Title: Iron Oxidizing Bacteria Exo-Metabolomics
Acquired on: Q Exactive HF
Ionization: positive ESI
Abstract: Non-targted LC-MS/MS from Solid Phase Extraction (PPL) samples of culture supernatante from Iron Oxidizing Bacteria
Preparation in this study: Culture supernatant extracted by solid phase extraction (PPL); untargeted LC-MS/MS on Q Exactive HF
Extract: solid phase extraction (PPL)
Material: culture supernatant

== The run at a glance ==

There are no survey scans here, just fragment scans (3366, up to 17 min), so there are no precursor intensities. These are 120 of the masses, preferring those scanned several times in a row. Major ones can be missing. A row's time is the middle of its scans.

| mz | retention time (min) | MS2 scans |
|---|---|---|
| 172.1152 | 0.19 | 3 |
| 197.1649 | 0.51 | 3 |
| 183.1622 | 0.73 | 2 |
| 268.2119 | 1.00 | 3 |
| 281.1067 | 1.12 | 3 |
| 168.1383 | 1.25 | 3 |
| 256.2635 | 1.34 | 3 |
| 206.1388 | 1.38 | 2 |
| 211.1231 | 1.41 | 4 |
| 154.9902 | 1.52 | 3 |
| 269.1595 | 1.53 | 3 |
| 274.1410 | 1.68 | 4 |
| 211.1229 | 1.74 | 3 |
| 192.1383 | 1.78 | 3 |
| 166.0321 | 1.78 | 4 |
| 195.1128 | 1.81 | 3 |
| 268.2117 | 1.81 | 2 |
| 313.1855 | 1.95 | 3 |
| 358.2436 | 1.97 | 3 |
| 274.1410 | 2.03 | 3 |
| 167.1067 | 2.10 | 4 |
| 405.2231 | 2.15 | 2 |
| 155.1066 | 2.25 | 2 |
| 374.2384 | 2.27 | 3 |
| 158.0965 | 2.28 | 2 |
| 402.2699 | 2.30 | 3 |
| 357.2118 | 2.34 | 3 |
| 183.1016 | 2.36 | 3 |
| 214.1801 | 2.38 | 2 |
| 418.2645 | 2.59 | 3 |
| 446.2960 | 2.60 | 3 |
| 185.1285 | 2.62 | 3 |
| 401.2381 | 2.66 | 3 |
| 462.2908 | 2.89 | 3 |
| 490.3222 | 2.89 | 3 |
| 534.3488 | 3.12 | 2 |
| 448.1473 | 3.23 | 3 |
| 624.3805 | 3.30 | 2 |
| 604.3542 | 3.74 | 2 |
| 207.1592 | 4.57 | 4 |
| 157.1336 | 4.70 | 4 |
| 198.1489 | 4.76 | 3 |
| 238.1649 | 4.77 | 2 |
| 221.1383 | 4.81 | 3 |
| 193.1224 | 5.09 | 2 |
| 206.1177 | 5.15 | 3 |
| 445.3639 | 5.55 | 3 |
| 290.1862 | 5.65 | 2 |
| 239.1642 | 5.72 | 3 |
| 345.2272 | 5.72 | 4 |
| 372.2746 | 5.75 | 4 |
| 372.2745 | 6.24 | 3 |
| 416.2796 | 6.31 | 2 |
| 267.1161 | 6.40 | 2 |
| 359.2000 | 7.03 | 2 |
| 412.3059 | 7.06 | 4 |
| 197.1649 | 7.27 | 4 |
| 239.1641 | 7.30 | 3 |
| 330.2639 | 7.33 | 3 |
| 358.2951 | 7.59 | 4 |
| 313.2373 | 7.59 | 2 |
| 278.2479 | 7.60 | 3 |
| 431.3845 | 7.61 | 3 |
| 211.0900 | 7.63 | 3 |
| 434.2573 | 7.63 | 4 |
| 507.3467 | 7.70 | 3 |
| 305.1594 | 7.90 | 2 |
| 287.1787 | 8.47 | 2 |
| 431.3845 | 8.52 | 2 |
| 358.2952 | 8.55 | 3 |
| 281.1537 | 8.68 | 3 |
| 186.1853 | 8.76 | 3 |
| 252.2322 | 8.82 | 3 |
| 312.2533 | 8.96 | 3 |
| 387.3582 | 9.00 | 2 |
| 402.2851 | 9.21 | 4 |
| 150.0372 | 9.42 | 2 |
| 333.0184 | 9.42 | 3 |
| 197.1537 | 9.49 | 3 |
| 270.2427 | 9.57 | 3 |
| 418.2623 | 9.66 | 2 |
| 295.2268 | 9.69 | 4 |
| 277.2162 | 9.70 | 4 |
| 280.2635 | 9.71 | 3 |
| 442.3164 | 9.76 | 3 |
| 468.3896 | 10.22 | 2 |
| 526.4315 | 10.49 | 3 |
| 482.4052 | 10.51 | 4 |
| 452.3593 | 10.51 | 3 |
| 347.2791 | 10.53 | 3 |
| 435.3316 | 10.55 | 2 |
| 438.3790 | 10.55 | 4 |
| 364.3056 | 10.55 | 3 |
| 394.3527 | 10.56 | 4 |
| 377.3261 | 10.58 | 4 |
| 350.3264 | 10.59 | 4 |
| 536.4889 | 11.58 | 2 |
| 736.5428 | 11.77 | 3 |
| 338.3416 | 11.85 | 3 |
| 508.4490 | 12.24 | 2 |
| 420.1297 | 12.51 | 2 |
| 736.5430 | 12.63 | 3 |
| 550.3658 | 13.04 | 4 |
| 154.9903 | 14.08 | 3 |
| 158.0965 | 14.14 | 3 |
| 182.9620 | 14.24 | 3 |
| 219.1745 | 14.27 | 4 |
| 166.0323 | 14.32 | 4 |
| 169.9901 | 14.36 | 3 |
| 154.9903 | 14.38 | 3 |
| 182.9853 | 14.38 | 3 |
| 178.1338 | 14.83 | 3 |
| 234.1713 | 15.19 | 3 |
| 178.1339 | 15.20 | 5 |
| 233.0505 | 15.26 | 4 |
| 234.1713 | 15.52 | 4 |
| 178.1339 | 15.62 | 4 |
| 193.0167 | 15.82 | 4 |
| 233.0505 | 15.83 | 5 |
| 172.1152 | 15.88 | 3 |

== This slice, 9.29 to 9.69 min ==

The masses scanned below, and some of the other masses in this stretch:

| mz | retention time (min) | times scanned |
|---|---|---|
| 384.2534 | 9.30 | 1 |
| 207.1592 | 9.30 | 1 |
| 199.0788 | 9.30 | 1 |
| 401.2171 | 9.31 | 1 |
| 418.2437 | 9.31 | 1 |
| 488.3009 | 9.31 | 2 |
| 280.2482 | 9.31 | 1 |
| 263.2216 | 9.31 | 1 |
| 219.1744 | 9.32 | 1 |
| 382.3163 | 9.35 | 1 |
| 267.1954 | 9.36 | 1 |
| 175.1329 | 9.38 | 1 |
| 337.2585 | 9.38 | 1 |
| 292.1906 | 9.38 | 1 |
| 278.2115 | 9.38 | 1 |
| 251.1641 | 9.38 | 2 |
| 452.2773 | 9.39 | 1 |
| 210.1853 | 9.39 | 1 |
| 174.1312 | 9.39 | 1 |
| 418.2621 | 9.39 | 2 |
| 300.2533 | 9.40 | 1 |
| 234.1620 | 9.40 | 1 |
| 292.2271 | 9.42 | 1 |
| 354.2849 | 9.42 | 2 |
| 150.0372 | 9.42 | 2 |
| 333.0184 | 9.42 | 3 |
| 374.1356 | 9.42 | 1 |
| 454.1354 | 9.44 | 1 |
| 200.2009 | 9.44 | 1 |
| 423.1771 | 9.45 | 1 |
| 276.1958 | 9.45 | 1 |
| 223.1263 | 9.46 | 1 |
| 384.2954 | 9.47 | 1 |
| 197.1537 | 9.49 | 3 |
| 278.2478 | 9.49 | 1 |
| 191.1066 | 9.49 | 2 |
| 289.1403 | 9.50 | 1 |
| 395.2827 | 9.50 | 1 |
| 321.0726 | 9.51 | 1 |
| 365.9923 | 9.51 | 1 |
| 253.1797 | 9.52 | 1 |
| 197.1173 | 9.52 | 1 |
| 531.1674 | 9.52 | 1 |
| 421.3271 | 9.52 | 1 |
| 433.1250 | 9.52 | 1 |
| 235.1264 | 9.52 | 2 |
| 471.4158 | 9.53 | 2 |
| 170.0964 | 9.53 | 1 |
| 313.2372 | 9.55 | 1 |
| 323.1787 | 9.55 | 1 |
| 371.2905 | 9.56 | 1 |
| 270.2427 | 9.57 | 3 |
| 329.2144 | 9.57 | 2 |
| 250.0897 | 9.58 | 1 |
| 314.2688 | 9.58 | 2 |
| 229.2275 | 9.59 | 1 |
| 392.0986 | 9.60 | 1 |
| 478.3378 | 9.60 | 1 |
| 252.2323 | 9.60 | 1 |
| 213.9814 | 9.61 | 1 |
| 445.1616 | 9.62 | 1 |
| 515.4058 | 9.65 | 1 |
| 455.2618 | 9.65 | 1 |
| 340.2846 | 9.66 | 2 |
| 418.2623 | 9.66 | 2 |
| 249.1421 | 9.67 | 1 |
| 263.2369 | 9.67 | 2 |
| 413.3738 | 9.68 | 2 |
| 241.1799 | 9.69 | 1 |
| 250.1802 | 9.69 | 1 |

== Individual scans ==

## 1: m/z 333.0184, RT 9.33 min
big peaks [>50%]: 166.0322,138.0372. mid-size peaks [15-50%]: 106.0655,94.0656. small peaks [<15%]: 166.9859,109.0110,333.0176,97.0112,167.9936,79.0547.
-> By mass alone: 106.0655 C7H8N+, 94.0656 C6H8N+. Formula candidates: C14H9N2O6S+, score 0.23.

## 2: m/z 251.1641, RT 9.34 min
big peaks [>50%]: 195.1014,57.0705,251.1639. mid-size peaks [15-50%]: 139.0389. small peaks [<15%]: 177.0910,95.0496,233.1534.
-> Ion formula C15H23O3+; adduct and structure open. (p = 1.00). Class: Benzene and substituted derivatives.
Peaks:
- 251.1639: C15H23O3+ precursor
- 195.1014: C11H15O3+ (loss of C4H8)
- 139.0389: C7H7O3+
- 57.0705: C4H9+

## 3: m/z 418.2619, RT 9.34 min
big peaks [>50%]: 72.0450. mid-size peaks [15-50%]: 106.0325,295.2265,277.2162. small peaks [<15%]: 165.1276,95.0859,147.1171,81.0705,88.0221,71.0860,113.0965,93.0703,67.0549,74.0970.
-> Likely formula C21H39NO5S ([M+H]+, ion C21H40NO5S+). (p = 0.84).
Peaks:
- 277.2162: C18H29O2+
- 165.1276: C11H17O+
- 147.1171: C11H15+
- 113.0965: C7H13O+
- 106.0325: C3H8NOS+
- 95.0859: C7H11+
- 93.0703: C7H9+
- 88.0221: C3H6NS+
- 81.0705: C6H9+
- 74.0970: C4H12N+
- 72.0450: C3H6NO+
- 71.0860: C5H11+
- 67.0549: C5H7+

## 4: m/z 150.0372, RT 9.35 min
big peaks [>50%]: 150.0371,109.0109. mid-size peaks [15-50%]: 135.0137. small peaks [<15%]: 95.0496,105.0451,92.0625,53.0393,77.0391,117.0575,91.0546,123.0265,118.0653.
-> Ion formula C8H8NS+; adduct and structure open. (p = 1.00).
Peaks:
- 150.0371: C8H8NS+ precursor
- 135.0137: C7H5NS+•
- 109.0109: C6H5S+ (loss of C2H3N)
- 53.0393: C4H5+ (loss of C4H3NS)
Ranked candidates for C8H8NS [M]+:
- 3-methyl-1,3-benzothiazol-3-ium, C[n+]1csc2ccccc21 (0.36)
- C[n+]1cc2ccccc2s1 (in silico) (0.04)
- 1-methyl-1,3-benzothiazol-1-ium, C[s+]1cnc2ccccc21 (0.04)
- other (0.56)

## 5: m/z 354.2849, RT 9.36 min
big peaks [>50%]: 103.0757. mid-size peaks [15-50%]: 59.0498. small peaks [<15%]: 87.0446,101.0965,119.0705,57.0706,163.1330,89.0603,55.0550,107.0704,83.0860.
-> Likely formula C17H36O6 ([M+NH4]+, ion C17H40NO6+). (p = 0.95). Class: Organooxygen compounds.
Peaks:
- 119.0705: C5H11O3+
- 103.0757: C5H11O2+
- 101.0965: C6H13O+
- 87.0446: C4H7O2+
- 59.0498: C3H7O+
- 57.0706: C4H9+
Ranked candidates for C17H36O6 [M+NH4]+:
- CCCCOCCOCCOCOCCOCCOCCCC (0.42)
- other (0.58)

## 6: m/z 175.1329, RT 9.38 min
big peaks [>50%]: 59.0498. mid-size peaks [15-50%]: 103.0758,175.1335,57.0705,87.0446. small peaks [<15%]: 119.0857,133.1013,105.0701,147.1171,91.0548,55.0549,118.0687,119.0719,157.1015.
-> Ion formula C9H19O3+; adduct and structure open. (p = 1.00).
Peaks:
- 175.1335: C9H19O3+ precursor
- 105.0701: C8H9+
- 103.0758: C5H11O2+ (loss of C4H8O)
- 91.0548: C7H7+
- 87.0446: C4H7O2+ (loss of C5H12O)
- 59.0498: C3H7O+
- 57.0705: C4H9+
- 55.0549: C4H7+

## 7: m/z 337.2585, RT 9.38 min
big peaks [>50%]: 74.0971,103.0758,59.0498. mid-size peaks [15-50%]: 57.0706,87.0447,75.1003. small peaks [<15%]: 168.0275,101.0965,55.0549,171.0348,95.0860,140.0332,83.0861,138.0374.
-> Elutes with scan 5, and together they fit one molecule, C17H36O6, as [M+NH4]+ there and [M+H]+ here. That would make the ion C17H37O6+.
Peaks:
- 103.0758: C5H11O2+
- 101.0965: C6H13O+
- 95.0860: C7H11+
- 87.0447: C4H7O2+
- 83.0861: C6H11+
- 59.0498: C3H7O+
- 57.0706: C4H9+
- 55.0549: C4H7+

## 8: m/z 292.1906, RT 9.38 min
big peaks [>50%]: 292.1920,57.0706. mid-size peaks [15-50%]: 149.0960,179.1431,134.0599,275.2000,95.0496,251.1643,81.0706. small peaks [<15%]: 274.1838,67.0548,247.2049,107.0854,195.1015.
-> Ion formula C17H26NO3+; adduct and structure open. (p = 0.97).
Peaks:
- 292.1920: C17H26NO3+ precursor
- 251.1643: C15H23O3+ (loss of C2H3N)
- 195.1015: C11H15O3+ (loss of C6H11N)
- 179.1431: C12H19O+
- 149.0960: C10H13O+
- 134.0599: C8H8NO+
- 107.0854: C8H11+
- 95.0496: C6H7O+
- 81.0706: C6H9+
- 67.0548: C5H7+
- 57.0706: C4H9+

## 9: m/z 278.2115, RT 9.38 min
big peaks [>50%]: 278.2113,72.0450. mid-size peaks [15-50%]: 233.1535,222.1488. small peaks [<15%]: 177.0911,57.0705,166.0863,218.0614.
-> Ion formula C17H28NO2+; adduct and structure open. (p = 1.00).
Peaks:
- 278.2113: C17H28NO2+ precursor
- 233.1535: C15H21O2+ (loss of C2H7N)
- 222.1488: C13H20NO2+ (loss of C4H8)
- 177.0911: C11H13O2+
- 72.0450: C3H6NO+
- 57.0705: C4H9+

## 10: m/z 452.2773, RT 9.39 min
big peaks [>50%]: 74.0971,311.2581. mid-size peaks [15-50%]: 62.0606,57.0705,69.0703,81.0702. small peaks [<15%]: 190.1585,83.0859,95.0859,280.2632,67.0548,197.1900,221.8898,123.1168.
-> Level 3: LPE 16:1 | C21H42NO7P | [M+H]+.
Peaks:
- 311.2581: C19H35O3+
- 197.1900: C13H25O+
- 123.1168: C9H15+
- 95.0859: C7H11+
- 83.0859: C6H11+
- 81.0702: C6H9+
- 74.0971: C4H12N+
- 69.0703: C5H9+
- 67.0548: C5H7+
- 62.0606: C2H8NO+
- 57.0705: C4H9+

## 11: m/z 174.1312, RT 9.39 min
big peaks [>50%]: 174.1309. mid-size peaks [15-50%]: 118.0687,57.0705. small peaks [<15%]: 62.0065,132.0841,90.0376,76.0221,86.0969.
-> Likely formula C9H19NS ([M+H]+, ion C9H20NS+). (p = 0.92).
Peaks:
- 174.1309: C9H20NS+ precursor
- 132.0841: C6H14NS+ (loss of C3H6)
- 118.0687: C5H12NS+ (loss of C4H8)
- 90.0376: C3H8NS+ (loss of C6H12)
- 76.0221: C2H6NS+ (loss of C7H14)
- 62.0065: CH4NS+
- 57.0705: C4H9+
Ranked candidates for C9H19NS [M+H]+:
- N,N-dibutylmethanethioamide, CCCCN(C=S)CCCC (0.22)
- other (0.78)

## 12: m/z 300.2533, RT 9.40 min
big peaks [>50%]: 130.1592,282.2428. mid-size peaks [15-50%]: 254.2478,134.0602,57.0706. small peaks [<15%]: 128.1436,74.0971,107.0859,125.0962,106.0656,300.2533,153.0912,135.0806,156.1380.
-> Likely formula C17H33NO3 ([M+H]+, ion C17H34NO3+). (p = 0.96).
Peaks:
- 300.2533: C17H34NO3+ precursor
- 282.2428: C17H32NO2+ (loss of H2O)
- 254.2478: C16H32NO+ (loss of CH2O2)
- 153.0912: C9H13O2+
- 135.0806: C9H11O+
- 130.1592: C8H20N+
- 128.1436: C8H18N+
- 125.0962: C8H13O+
- 107.0859: C8H11+
- 106.0656: C7H8N+
- 74.0971: C4H12N+
- 57.0706: C4H9+
Ranked candidates for C17H33NO3 [M+H]+:
- 9-(octylamino)-9-oxononanoic acid, CCCCCCCCNC(=O)CCCCCCCC(=O)O (0.30)
- CCCCN(CCCC)C(=O)CCCCCCCC(=O)O (in silico) (0.09)
- other (0.61)

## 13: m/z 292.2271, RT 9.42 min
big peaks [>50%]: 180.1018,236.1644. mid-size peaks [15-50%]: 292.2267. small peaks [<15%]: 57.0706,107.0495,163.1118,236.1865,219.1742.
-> Likely formula C18H29NO2 ([M+H]+, ion C18H30NO2+). (p = 0.98). Class: Benzene and substituted derivatives.
Peaks:
- 292.2267: C18H30NO2+ precursor
- 236.1644: C14H22NO2+ (loss of C4H8)
- 180.1018: C10H14NO2+
- 57.0706: C4H9+
Ranked candidates for C18H29NO2 [M+H]+:
- 3-(3,5-ditert-butyl-4-hydroxyphenyl)-2-methylpropanamide, CC(Cc1cc(C(C)(C)C)c(O)c(C(C)(C)C)c1)C(N)=O (0.13)
- other (0.87)

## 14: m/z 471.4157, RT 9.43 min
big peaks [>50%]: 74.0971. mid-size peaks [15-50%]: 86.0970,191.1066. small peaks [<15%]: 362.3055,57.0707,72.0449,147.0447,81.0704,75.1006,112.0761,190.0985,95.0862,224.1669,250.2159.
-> Formula candidates: C27H55N2O4+, score 0.54. The first would be C27H54N2O4 as [M+H]+. Assuming C27H55N2O4+: peaks explained: 191.1066 C12H15O2+, 147.0447 C9H7O2+, 112.0761 C6H10NO+, 95.0862 C7H11+, 86.0970 C5H12N+, 81.0704 C6H9+, 74.0971 C4H12N+, 72.0449 C3H6NO+, 57.0707 C4H9+.

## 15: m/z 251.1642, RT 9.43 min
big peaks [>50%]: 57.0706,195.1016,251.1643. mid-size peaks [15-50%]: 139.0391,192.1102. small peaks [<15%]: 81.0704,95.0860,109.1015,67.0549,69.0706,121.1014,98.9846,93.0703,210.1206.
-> Likely formula C15H22O3 ([M+H]+, ion C15H23O3+). (p = 0.97).
Peaks:
- 251.1643: C15H23O3+ precursor
- 195.1016: C11H15O3+ (loss of C4H8)
- 139.0391: C7H7O3+
- 121.1014: C9H13+
- 109.1015: C8H13+
- 95.0860: C7H11+
- 93.0703: C7H9+
- 81.0704: C6H9+
- 69.0706: C5H9+
- 67.0549: C5H7+
- 57.0706: C4H9+
Ranked candidates for C15H22O3 [M+H]+:
- 3,5-Di-Tert-Butyl-4-Hydroxybenzoic Acid, CC(C)(C)c1cc(C(=O)O)cc(C(C)(C)C)c1O (0.15)
- other (0.85)

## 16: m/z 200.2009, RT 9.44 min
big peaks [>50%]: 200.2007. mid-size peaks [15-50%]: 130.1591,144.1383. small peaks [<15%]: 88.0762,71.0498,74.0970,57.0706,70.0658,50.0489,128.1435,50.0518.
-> Likely formula C12H25NO ([M+H]+, ion C12H26NO+). (p = 0.99).
Peaks:
- 200.2007: C12H26NO+ precursor
- 144.1383: C8H18NO+ (loss of C4H8)
- 130.1591: C8H20N+ (loss of C4H6O)
- 88.0762: C4H10NO+
- 74.0970: C4H12N+
- 71.0498: C4H7O+
- 70.0658: C4H8N+
- 57.0706: C4H9+
Ranked candidates for C12H25NO [M+H]+:
- N,N-dibutylbutanamide, CCCCN(CCCC)C(=O)CCC (0.47)
- other (0.53)

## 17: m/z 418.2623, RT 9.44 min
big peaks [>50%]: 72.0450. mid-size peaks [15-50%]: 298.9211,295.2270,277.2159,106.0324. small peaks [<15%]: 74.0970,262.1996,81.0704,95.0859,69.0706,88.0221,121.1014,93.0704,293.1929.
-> Likely formula C21H39NO5S ([M+H]+, ion C21H40NO5S+). (p = 0.84).
Peaks:
- 295.2270: C18H31O3+
- 121.1014: C9H13+
- 106.0324: C3H8NOS+
- 95.0859: C7H11+
- 93.0704: C7H9+
- 88.0221: C3H6NS+
- 81.0704: C6H9+
- 74.0970: C4H12N+
- 72.0450: C3H6NO+
- 69.0706: C5H9+

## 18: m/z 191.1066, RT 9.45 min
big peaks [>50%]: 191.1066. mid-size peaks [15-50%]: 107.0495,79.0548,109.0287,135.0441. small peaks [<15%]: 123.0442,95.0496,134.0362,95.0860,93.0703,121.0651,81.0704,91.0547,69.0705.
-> Ion formula C12H15O2+; adduct and structure open. (p = 0.99).
Peaks:
- 191.1066: C12H15O2+ precursor
- 135.0441: C8H7O2+ (loss of C4H8)
- 134.0362: C8H6O2+•
- 123.0442: C7H7O2+ (loss of C5H8)
- 121.0651: C8H9O+ (loss of C4H6O)
- 109.0287: C6H5O2+ (loss of C6H10)
- 107.0495: C7H7O+ (loss of C5H8O)
- 95.0860: C7H11+ (loss of C5H4O2)
- 95.0496: C6H7O+ (loss of C6H8O)
- 93.0703: C7H9+ (loss of C5H6O2)
- 91.0547: C7H7+
- 81.0704: C6H9+
- 79.0548: C6H7+
- 69.0705: C5H9+

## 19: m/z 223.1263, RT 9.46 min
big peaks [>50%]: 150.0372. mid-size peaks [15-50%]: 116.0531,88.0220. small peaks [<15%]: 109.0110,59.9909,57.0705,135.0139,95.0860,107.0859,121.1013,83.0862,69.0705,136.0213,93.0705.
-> Likely formula C12H18N2S ([M+H]+, ion C12H19N2S+). (p = 0.94).
Peaks:
- 150.0372: C8H8NS+ (loss of C4H11N)
- 116.0531: C5H10NS+
- 109.0110: C6H5S+
- 88.0220: C3H6NS+
Ranked candidates for C12H18N2S [M+H]+:
- CCN(CC)C(=S)N(C)c1ccccc1 (in silico) (0.17)
- other (0.83)

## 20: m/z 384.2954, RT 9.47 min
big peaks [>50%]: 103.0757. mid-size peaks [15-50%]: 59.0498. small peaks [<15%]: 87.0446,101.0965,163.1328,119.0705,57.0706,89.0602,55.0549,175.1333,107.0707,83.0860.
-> Likely formula C18H38O7 ([M+NH4]+, ion C18H42NO7+). (p = 0.94).
Peaks:
- 163.1328: C8H19O3+
- 119.0705: C5H11O3+
- 103.0757: C5H11O2+
- 101.0965: C6H13O+
- 87.0446: C4H7O2+
- 59.0498: C3H7O+
- 57.0706: C4H9+
Ranked candidates for C18H38O7 [M+NH4]+:
- CCCCOCCOCCOCOCOCCOCCOCCCC (in silico) (0.21)
- other (0.79)

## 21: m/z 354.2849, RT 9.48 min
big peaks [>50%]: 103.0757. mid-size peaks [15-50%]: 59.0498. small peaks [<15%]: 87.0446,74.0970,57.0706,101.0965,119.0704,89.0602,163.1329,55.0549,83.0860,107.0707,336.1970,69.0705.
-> Likely formula C17H36O6 ([M+NH4]+, ion C17H40NO6+). (p = 0.95).
Peaks:
- 119.0704: C5H11O3+
- 103.0757: C5H11O2+
- 101.0965: C6H13O+
- 87.0446: C4H7O2+
- 59.0498: C3H7O+
- 57.0706: C4H9+
Ranked candidates for C17H36O6 [M+NH4]+:
- CCCCOCCOCCOCOCCOCCOCCCC (0.42)
- other (0.58)

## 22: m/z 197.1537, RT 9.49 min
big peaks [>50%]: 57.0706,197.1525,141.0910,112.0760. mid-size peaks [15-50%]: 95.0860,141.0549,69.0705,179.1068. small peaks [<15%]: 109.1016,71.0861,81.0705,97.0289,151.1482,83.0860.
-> Losses from the precursor: C4H8 to 141.0910. By mass alone: 151.1482 C11H19+, 141.0910 C8H13O2+, 109.1016 C8H13+, 97.0289 C5H5O2+, 95.0860 C7H11+, 83.0860 C6H11+, 81.0705 C6H9+, 71.0861 C5H11+, 69.0705 C5H9+.

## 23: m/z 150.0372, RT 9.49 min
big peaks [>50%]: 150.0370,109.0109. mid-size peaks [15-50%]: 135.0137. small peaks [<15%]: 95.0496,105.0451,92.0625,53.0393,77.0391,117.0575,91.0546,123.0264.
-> Ion formula C8H8NS+; adduct and structure open. Possibly formed in the source. (p = 1.00).
Peaks:
- 150.0370: C8H8NS+ precursor
- 135.0137: C7H5NS+•
- 109.0109: C6H5S+ (loss of C2H3N)
- 53.0393: C4H5+ (loss of C4H3NS)

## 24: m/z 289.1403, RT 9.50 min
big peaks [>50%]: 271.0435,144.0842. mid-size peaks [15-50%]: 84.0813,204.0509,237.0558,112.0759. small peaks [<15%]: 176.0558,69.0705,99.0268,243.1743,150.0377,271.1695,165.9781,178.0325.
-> By mass alone: 112.0759 C6H10NO+, 84.0813 C5H10N+, 69.0705 C5H9+.

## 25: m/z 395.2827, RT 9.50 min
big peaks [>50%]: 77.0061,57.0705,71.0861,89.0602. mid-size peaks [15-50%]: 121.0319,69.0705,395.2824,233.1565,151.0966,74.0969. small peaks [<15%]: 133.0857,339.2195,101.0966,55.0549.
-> By mass alone: 151.0966 C6H15O4+, 101.0966 C6H13O+, 89.0602 C4H9O2+, 74.0969 C4H12N+, 71.0861 C5H11+, 69.0705 C5H9+.

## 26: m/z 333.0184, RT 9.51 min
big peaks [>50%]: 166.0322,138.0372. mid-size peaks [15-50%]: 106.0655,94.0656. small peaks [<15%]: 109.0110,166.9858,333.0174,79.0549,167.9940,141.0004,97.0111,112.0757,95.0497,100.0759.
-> By mass alone: 106.0655 C7H8N+, 94.0656 C6H8N+. Formula candidates: C14H9N2O6S+, score 0.08.

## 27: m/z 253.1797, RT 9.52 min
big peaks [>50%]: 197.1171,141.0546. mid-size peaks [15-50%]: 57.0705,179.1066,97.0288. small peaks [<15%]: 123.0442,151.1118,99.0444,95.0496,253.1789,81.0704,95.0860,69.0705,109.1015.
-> Likely formula C15H24O3 ([M+H]+, ion C15H25O3+). (p = 0.95).
Peaks:
- 253.1789: C15H25O3+ precursor
- 197.1171: C11H17O3+ (loss of C4H8)
- 179.1066: C11H15O2+ (loss of C4H10O)
- 151.1118: C10H15O+
- 141.0546: C7H9O3+
- 123.0442: C7H7O2+
- 99.0444: C5H7O2+
- 97.0288: C5H5O2+
- 95.0860: C7H11+
- 95.0496: C6H7O+
- 81.0704: C6H9+
- 57.0705: C4H9+
Ranked candidates for C15H24O3 [M+H]+:
- 5,7-ditert-butyl-8-oxabicyclo[3.2.1]octane-3,6-dione, CC(C)(C)C1C(=O)C2(C(C)(C)C)CC(=O)CC1O2 (0.09)
- CC(C)(C)CC(=O)C=CC=CC(=O)OC(C)(C)C (in silico) (0.04)
- other (0.87)

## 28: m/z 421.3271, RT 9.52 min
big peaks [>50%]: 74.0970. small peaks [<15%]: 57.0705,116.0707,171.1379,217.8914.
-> Formula candidates: C21H45N2O6+, score 0.60. The first would be C21H44N2O6 as [M+H]+. Assuming C21H45N2O6+: assigned product ions: 171.1379 C10H19O2+, 116.0707 C5H10NO2+, 74.0970 C4H12N+, 57.0705 C4H9+.

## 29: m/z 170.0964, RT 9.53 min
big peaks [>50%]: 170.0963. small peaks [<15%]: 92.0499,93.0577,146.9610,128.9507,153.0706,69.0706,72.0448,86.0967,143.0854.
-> Ion formula C12H12N+; adduct and structure open. (p = 1.00).
Peaks:
- 170.0963: C12H12N+ precursor
- 153.0706: C12H9+ (loss of NH3)
- 143.0854: C11H11+ (loss of HCN)
- 93.0577: C6H7N+•
- 92.0499: C6H6N+ (loss of C6H6)

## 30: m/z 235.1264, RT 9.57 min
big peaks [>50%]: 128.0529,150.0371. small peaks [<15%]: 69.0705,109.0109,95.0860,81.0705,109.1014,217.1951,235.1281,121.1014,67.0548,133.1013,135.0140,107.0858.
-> Likely formula C13H18N2S ([M+H]+, ion C13H19N2S+). (p = 0.92).
Peaks:
- 235.1281: C13H19N2S+ precursor
- 150.0371: C8H8NS+ (loss of C5H11N)
- 128.0529: C6H10NS+
- 69.0705: C5H9+
Ranked candidates for C13H18N2S [M+H]+:
- CN(C(=S)N1CCCCC1)c1ccccc1 (in silico) (0.17)
- 2-(1-methyl-4-pyridinylidene)-1-piperidin-1-ylethanethione, CN1C=CC(=CC(=S)N2CCCCC2)C=C1 (0.04)
- other (0.79)

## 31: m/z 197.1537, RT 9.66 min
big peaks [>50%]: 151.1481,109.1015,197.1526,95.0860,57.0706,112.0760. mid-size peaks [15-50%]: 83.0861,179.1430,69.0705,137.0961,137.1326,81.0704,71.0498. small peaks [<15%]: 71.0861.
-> Losses from the precursor: H2O to 179.1430, CH2O2 to 151.1481, C2H4O2 to 137.1326. By mass alone: 151.1481 C11H19+, 137.1326 C10H17+, 137.0961 C9H13O+, 109.1015 C8H13+, 95.0860 C7H11+, 83.0861 C6H11+, 81.0704 C6H9+, 71.0861 C5H11+, 71.0498 C4H7O+, 69.0705 C5H9+.

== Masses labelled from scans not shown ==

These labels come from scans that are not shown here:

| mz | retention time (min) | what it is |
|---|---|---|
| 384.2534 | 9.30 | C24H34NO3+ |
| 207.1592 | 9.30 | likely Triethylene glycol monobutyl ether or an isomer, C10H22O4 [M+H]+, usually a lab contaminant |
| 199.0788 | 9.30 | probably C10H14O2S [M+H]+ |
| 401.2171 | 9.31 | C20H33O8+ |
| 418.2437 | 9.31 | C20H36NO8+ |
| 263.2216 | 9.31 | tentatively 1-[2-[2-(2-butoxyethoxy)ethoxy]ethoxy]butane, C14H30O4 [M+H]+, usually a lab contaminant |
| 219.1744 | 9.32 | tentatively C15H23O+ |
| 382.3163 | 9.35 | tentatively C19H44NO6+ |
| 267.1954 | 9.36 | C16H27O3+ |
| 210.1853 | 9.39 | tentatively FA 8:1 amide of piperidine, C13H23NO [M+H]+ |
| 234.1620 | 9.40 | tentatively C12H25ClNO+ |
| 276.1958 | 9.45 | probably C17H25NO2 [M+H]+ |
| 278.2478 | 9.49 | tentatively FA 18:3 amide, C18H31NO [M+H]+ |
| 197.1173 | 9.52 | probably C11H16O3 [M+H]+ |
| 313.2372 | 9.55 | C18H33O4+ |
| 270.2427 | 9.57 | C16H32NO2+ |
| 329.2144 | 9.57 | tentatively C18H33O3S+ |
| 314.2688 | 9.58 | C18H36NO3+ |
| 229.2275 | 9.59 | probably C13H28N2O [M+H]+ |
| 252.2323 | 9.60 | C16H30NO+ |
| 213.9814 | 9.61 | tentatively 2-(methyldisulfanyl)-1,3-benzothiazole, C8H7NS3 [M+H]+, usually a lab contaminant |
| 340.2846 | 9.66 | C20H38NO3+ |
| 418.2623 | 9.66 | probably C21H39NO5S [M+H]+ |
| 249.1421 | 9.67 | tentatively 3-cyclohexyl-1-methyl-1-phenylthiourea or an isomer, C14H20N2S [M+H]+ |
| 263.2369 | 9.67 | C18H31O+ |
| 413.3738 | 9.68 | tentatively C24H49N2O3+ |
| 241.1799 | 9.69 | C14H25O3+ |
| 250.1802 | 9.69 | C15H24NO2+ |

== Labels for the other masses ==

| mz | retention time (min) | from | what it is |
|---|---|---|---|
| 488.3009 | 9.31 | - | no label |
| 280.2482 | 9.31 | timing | probably [M+NH4]+ of the molecule that gives 263.2216 (tentatively 1-[2-[2-(2-butoxyethoxy)ethoxy]ethoxy]butane), usually a lab contaminant |
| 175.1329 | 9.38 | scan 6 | C9H19O3+ |
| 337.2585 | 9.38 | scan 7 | probably C17H36O6 [M+H]+ |
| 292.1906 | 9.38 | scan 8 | C17H26NO3+ |
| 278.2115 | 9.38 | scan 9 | C17H28NO2+ |
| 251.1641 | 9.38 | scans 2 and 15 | probably C15H22O3 [M+H]+ |
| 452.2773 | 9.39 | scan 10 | LPE 16:1, C21H42NO7P [M+H]+ |
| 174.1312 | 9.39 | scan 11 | probably C9H19NS [M+H]+ |
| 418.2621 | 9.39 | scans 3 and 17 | probably C21H39NO5S [M+H]+ |
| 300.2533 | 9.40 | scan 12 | probably C17H33NO3 [M+H]+ |
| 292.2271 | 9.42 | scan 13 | probably C18H29NO2 [M+H]+ |
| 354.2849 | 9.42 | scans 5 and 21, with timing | probably [M+NH4]+ of the molecule that gives 337.2585 (C17H36O6) |
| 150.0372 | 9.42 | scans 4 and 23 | C8H8NS+ |
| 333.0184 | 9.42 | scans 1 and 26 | no label |
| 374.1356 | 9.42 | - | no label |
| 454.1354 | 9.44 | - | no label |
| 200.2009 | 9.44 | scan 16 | probably C12H25NO [M+H]+ |
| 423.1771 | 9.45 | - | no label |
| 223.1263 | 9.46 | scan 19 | probably C12H18N2S [M+H]+ |
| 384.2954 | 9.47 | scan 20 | probably C18H38O7 [M+NH4]+ |
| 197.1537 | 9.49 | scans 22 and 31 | no label |
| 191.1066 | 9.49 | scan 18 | C12H15O2+ |
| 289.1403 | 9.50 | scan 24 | no label |
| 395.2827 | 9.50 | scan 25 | no label |
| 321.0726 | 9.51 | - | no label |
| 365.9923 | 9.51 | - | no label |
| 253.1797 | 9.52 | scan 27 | probably C15H24O3 [M+H]+ |
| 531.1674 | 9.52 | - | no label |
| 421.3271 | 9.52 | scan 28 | no label |
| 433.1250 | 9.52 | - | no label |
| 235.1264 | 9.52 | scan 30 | probably C13H18N2S [M+H]+ |
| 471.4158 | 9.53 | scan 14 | no label |
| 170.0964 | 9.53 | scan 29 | C12H12N+ |
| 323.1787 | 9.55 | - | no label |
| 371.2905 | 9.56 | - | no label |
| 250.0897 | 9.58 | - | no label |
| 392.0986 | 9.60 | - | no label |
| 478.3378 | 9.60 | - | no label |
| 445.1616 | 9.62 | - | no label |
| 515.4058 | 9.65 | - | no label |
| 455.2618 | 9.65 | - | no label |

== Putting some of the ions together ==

- At 9.31 min, 2 masses probably come from one molecule, tentatively 1-[2-[2-(2-butoxyethoxy)ethoxy]ethoxy]butane (C14H30O4), usually a lab contaminant: 263.2216 [M+H]+ and 280.2482 [M+NH4]+.
- At 9.38 min, 2 masses probably come from one molecule, C17H36O6: 337.2585 [M+H]+ and 354.2849 [M+NH4]+.